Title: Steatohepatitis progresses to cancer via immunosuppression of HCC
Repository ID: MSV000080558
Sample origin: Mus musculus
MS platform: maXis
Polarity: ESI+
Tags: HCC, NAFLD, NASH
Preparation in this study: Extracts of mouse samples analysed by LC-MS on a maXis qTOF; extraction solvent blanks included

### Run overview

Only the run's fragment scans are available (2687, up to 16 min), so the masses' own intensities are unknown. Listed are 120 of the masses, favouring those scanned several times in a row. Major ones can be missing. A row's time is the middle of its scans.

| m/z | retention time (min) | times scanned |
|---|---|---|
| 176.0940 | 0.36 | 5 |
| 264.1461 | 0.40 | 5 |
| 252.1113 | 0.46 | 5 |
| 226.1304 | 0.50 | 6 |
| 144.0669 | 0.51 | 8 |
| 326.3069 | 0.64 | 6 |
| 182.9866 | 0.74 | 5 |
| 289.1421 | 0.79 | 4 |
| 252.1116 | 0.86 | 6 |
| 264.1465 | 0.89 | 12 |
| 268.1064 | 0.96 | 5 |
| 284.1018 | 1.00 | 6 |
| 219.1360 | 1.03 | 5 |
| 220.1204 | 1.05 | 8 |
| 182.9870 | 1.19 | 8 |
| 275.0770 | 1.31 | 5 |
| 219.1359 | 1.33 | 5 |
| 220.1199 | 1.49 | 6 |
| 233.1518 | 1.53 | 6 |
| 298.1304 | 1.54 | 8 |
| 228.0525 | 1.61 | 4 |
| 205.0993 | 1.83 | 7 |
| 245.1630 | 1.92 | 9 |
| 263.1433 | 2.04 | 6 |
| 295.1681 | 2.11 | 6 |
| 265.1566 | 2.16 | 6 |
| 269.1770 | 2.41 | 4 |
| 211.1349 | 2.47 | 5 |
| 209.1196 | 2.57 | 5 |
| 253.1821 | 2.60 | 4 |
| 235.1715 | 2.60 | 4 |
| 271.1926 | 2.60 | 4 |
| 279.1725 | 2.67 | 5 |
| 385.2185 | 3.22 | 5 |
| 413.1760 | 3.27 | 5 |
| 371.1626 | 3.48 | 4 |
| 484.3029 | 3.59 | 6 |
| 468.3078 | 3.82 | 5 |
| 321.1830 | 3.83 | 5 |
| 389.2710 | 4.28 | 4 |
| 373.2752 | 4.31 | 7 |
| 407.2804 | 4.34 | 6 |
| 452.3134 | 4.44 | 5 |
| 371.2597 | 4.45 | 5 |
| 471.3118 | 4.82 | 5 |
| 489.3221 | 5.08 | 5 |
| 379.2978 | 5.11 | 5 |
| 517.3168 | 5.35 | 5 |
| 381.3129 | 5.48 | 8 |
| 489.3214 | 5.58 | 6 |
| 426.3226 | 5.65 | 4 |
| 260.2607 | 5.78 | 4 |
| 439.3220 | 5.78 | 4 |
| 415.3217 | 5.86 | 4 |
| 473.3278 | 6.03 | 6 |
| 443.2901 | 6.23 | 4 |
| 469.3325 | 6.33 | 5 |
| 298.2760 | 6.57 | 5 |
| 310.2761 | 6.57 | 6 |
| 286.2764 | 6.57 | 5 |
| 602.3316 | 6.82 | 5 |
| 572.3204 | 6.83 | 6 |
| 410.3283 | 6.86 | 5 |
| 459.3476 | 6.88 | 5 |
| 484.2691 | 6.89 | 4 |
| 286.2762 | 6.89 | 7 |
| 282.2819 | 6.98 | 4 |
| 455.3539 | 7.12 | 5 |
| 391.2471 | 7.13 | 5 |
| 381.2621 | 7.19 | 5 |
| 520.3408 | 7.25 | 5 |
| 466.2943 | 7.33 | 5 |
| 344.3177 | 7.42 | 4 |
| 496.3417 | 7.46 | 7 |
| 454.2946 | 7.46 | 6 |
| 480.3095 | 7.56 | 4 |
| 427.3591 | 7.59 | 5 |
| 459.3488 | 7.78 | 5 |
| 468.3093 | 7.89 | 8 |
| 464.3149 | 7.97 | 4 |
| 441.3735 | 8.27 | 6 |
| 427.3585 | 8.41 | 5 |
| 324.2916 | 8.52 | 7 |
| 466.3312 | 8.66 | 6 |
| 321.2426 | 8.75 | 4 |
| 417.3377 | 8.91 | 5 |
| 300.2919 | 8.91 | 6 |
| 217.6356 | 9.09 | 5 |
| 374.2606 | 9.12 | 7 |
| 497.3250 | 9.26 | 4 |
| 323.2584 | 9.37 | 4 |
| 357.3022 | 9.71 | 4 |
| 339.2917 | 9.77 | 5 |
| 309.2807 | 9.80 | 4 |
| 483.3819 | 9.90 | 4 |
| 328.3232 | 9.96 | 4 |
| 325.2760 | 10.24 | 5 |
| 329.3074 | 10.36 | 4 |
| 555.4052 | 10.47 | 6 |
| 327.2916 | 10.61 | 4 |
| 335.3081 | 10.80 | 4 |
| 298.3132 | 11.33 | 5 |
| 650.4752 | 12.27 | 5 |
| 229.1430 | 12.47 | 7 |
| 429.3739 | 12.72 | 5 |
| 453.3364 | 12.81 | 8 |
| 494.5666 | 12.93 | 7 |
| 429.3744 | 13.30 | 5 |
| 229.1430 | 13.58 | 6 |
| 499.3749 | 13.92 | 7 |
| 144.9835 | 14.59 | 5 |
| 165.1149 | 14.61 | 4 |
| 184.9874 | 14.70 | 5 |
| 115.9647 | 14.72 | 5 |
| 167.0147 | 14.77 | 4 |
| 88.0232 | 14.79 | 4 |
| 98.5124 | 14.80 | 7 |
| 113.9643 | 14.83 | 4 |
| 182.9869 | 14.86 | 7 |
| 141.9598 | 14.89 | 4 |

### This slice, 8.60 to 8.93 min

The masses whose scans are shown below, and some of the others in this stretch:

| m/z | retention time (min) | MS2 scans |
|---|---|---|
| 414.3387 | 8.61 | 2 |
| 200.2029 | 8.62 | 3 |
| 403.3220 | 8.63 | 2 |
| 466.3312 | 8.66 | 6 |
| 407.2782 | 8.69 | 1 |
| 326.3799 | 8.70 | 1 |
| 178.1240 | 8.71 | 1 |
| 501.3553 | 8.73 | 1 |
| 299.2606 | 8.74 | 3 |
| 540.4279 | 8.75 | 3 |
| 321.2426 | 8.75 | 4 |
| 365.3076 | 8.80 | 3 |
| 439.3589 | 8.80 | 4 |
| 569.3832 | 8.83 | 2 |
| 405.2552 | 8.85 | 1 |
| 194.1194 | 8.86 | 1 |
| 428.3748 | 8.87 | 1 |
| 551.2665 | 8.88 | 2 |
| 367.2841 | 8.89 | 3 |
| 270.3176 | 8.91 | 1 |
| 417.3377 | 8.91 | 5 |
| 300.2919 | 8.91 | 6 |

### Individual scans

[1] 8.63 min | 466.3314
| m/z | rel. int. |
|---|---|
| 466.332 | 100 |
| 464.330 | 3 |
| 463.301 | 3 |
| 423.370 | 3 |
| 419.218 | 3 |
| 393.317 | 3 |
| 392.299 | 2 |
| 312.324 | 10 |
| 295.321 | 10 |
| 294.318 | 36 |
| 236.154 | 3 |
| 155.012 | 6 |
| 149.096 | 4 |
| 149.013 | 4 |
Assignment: Likely formula C23H48NO6P ([M+H]+, ion C23H49NO6P+). Likely class: Glycerophospholipids.
Fragment ions: 149.096 = C10H13O+; 155.012 = C3H8O5P+; 294.318 = C20H40N+ loss of C3H9O6P; 393.317 = C21H46O4P+ loss of C2H3NO2; 466.332 = precursor

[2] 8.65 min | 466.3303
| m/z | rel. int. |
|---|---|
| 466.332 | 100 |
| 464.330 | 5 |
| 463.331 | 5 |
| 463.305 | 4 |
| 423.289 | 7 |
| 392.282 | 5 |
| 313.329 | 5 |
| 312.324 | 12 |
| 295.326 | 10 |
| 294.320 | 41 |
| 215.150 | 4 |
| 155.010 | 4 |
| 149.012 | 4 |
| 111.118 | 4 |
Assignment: Composition C23H49NO6P+; not identified further. This scan alone may not settle the call.

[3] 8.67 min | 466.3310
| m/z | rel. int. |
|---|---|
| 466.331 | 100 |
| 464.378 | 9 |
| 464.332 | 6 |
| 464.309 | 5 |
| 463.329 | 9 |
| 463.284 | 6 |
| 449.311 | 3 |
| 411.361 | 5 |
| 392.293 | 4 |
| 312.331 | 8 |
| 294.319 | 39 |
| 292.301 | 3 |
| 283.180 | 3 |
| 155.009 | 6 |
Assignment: Tentatively the lipid LPE O-18:1 (C23H48NO6P, [M+H]+).

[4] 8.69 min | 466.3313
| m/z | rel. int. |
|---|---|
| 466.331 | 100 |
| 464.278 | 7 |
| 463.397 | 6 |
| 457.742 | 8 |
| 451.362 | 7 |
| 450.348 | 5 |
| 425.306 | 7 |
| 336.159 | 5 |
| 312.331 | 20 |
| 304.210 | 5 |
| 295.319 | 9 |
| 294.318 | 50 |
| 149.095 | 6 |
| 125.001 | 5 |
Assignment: Ion formula probably C23H49NO6P+.

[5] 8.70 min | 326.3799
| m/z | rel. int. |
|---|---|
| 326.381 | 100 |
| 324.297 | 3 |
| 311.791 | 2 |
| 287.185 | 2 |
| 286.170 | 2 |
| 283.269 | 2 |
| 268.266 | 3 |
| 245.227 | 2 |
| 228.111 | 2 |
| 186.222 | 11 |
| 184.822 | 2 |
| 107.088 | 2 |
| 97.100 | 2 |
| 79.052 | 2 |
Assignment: Tentatively Didecyl-dimethylammonium, CCCCCCCCCC[N+](C)(C)CCCCCCCCCC or a related isomer (C22H48N, [M]+).

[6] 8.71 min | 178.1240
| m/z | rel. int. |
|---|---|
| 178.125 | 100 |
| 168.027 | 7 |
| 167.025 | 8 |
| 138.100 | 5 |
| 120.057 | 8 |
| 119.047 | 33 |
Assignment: Composition C11H16NO+; not identified further. This scan alone may not settle the call.

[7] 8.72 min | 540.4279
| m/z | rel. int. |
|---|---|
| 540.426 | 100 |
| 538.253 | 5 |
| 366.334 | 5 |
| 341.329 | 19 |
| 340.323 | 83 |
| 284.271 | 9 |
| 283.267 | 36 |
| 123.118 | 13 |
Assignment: Likely formula C31H57NO6 ([M+H]+, ion C31H58NO6+).
Possible structures for C31H57NO6 [M+H]+ (probability): 23% CCCCCCCCCCCCCCCC(=O)OCCN1C(C)(C)CC(OC(=O)CCC(=O)O)CC1(C)C (in silico); 77% not listed
Fragment ions: 123.118 = C9H15+; 340.323 = C21H42NO2+; 540.426 = precursor

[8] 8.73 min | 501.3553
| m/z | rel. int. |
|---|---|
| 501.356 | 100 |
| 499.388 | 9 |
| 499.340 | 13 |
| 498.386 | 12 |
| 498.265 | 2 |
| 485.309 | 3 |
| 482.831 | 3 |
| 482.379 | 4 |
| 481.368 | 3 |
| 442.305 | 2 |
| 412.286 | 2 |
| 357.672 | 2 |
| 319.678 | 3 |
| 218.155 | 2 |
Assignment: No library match. No formula scored well.

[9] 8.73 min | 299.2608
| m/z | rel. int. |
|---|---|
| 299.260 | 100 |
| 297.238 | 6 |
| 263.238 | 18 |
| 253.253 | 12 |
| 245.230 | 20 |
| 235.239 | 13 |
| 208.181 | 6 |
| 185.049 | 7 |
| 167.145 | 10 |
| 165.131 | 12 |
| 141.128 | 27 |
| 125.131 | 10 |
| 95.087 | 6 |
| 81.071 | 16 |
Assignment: Ion formula probably C18H35O3+.

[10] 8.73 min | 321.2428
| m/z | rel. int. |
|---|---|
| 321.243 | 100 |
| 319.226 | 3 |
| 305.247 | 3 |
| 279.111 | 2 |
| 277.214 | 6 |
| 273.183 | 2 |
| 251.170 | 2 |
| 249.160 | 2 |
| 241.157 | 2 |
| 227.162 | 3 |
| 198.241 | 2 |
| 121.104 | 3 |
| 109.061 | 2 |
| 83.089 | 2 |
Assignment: Ion formula probably C20H33O3+. This scan alone may not settle the call.

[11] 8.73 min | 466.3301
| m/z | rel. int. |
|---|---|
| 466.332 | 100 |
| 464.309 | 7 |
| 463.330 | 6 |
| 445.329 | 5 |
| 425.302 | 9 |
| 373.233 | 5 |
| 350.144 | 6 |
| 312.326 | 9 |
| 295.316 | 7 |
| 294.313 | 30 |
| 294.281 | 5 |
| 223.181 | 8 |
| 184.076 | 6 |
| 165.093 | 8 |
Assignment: Ion formula probably C23H49NO6P+.

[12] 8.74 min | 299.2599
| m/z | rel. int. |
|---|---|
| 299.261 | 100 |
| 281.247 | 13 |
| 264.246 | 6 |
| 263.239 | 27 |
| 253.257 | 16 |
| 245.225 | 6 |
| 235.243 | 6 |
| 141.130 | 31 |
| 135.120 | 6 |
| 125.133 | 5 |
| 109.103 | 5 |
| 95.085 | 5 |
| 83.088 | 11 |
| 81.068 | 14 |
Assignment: Composition C18H35O3+; not identified further. This scan alone may not settle the call.

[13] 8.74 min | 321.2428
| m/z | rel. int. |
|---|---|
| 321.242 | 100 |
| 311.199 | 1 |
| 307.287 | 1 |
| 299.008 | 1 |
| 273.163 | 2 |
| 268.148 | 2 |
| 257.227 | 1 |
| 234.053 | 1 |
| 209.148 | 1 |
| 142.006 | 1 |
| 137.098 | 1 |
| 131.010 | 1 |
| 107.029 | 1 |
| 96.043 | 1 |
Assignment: Ion formula probably C20H33O3+. This scan alone may not settle the call.

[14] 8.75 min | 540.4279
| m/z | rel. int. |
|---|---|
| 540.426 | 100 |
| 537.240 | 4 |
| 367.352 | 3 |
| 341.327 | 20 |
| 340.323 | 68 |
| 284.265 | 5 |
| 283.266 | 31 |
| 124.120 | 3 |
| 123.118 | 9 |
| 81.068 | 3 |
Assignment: Likely formula C31H57NO6 ([M+H]+, ion C31H58NO6+).
Possible structures for C31H57NO6 [M+H]+ (probability): 23% CCCCCCCCCCCCCCCC(=O)OCCN1C(C)(C)CC(OC(=O)CCC(=O)O)CC1(C)C (in silico); 77% not listed
Fragment ions: 123.118 = C9H15+; 283.266 = C18H35O2+; 340.323 = C21H42NO2+; 540.426 = precursor

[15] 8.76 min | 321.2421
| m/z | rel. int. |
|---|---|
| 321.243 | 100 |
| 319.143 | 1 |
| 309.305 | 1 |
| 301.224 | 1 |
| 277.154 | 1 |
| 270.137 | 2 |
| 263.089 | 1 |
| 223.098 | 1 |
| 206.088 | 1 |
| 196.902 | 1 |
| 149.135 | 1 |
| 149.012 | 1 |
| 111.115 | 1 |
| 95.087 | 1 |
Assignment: Ion formula probably C20H33O3+. This scan alone may not settle the call.

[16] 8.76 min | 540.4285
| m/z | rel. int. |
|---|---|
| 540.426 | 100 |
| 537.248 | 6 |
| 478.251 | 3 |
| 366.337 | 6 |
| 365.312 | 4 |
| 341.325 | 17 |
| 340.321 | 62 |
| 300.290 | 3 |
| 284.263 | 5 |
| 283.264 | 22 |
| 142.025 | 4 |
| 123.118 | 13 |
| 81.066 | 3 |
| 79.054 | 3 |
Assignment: Likely formula C31H57NO6 ([M+H]+, ion C31H58NO6+).
Possible structures for C31H57NO6 [M+H]+ (probability): 23% CCCCCCCCCCCCCCCC(=O)OCCN1C(C)(C)CC(OC(=O)CCC(=O)O)CC1(C)C (in silico); 77% not listed
Fragment ions: 79.054 = C6H7+; 123.118 = C9H15+; 283.264 = C18H35O2+; 300.290 = C18H38NO2+; 340.321 = C21H42NO2+; 366.337 = C23H44NO2+ loss of C8H14O4; 540.426 = precursor

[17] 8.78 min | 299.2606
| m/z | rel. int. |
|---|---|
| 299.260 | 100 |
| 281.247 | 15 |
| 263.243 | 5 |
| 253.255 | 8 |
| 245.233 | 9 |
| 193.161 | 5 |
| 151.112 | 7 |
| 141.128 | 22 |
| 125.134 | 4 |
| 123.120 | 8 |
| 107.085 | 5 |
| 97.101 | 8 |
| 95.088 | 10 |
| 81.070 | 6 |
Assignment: Likely formula C18H34O3 ([M+H]+, ion C18H35O3+).
Possible structures for C18H34O3 [M+H]+ (probability): 26% 10-Oxooctadecanoic acid, CCCCCCCCC(=O)CCCCCCCCC(=O)O; 5% FA 18:1+1O, CCCCCCCCC1OC1CCCCCCCC(=O)O; 69% not listed
Fragment ions: 81.070 = C6H9+; 97.101 = C7H13+; 107.085 = C8H11+; 125.134 = C9H17+ loss of C9H18O3; 141.128 = C9H17O+ loss of C9H18O2; 151.112 = C10H15O+; 253.255 = C17H33O+ loss of CH2O2; 281.247 = C18H33O2+ loss of H2O; 299.260 = precursor

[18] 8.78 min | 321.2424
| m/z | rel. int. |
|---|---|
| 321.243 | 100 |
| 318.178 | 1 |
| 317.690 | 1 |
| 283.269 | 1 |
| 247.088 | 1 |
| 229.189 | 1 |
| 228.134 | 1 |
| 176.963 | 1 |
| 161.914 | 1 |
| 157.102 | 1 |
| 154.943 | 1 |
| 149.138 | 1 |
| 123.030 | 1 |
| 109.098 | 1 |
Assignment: Comes out with scan 17, and the two masses fit one molecule, C18H34O3, as [M+H]+ there and [M+Na]+ here. The ion is then C18H34NaO3+.

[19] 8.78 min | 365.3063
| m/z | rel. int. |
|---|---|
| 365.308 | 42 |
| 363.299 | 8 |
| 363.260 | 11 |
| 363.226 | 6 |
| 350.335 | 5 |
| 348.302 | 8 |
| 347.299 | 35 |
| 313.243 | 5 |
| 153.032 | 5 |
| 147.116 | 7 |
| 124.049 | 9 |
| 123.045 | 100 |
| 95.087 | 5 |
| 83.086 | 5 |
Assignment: Likely formula C23H40O3 ([M+H]+, ion C23H41O3+).
Fragment ions: 83.086 = C6H11+; 95.087 = C7H11+; 123.045 = C7H7O2+; 365.308 = precursor

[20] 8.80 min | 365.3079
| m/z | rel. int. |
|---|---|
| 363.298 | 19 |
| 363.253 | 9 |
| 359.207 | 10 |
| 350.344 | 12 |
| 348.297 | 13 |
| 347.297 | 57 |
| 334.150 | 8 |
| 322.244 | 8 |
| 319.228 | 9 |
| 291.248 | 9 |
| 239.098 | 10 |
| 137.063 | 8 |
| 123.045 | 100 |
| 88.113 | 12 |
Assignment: Likely formula C23H40O3 ([M+H]+, ion C23H41O3+). This scan alone may not settle the call.
Fragment ions: 123.045 = C7H7O2+; 347.297 = C23H39O2+ loss of H2O

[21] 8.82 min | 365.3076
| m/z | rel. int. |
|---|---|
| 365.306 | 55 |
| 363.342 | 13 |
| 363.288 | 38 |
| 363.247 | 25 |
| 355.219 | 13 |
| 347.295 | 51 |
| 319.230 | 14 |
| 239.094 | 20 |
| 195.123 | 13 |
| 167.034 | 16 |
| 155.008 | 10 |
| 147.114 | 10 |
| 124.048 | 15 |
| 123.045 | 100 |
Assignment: Ion formula probably C23H41O3+.

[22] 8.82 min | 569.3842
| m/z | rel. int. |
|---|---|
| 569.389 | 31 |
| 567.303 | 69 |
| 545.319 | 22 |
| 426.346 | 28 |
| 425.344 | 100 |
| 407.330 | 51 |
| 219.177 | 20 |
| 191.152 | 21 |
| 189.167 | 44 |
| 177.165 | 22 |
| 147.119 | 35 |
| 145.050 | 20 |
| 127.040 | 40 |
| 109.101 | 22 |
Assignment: Ion formula probably C35H53O6+.

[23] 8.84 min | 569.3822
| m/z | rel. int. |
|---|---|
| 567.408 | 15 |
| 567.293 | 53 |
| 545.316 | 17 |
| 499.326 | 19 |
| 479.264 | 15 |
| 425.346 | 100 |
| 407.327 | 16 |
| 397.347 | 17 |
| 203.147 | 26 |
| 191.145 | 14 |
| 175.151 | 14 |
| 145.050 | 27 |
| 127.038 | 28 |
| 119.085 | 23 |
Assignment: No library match. No formula scored well. Losses from the precursor: C6H10O5 to 407.327.

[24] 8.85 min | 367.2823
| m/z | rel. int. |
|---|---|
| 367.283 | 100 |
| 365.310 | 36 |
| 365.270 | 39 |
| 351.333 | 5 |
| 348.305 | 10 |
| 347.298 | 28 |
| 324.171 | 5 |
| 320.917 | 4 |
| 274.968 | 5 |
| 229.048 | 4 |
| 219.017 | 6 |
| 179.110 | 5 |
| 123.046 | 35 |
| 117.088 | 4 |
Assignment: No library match. No formula scored well. Low-mass fragments fit 123.046 C7H7O2+.

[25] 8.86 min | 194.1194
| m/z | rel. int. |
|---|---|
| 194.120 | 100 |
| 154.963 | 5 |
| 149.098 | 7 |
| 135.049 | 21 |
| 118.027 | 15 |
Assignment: Ion formula probably C11H16NO2+. This scan alone may not settle the call.

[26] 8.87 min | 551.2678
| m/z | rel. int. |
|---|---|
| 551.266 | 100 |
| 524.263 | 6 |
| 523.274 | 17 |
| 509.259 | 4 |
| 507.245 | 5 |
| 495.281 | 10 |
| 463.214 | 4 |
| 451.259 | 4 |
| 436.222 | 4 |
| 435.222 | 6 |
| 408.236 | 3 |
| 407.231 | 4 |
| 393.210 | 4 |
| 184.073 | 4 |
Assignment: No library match. No formula scored well. Losses from the precursor: CO to 523.274, C2H2O to 509.259.

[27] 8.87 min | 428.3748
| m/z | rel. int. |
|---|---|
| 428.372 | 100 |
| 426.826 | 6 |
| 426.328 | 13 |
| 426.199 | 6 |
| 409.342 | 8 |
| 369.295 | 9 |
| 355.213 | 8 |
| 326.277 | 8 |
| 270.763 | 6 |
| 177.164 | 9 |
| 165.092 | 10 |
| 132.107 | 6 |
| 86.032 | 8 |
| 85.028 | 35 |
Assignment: Ion formula probably C25H50NO4+.

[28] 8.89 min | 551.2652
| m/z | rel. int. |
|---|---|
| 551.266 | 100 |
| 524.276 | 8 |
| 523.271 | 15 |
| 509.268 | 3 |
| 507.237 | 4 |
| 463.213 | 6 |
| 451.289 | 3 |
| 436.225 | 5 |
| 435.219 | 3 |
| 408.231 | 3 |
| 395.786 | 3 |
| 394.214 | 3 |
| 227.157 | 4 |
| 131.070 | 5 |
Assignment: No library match. No formula scored well. Losses from the precursor: CO to 523.271, C12H20O10 to 227.157.

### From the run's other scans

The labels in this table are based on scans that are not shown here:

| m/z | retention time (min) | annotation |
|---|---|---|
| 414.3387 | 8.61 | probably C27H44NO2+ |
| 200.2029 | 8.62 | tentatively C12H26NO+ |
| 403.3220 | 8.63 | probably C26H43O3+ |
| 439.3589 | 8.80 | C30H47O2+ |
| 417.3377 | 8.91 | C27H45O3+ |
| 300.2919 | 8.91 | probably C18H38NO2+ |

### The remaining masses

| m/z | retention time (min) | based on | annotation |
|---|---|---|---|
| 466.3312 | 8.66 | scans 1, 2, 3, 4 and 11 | tentatively LPE O-18:1, C23H48NO6P [M+H]+ |
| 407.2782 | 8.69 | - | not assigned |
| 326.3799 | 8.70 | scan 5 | tentatively Didecyl-dimethylammonium or an isomer, C22H48N [M]+, usually a lab contaminant |
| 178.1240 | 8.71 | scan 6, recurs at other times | probably C11H16NO+ (perhaps background, or a peak's tail) |
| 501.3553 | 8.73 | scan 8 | not assigned |
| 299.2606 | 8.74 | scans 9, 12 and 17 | probably C18H34O3 [M+H]+ |
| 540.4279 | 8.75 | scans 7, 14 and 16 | probably C31H57NO6 [M+H]+ |
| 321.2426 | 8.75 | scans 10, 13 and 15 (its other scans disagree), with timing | tentatively C20H33O3+, though it may just be [M+Na]+ of the molecule that gives 299.2606 (C18H34O3) |
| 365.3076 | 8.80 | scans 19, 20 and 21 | probably C23H40O3 [M+H]+ |
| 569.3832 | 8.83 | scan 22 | tentatively C35H53O6+ |
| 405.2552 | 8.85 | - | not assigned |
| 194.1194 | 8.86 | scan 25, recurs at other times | tentatively C11H16NO2+ (perhaps background, or a peak's tail) |
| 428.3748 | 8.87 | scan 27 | tentatively C25H50NO4+ |
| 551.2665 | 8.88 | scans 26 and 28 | not assigned |
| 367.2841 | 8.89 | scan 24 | not assigned |
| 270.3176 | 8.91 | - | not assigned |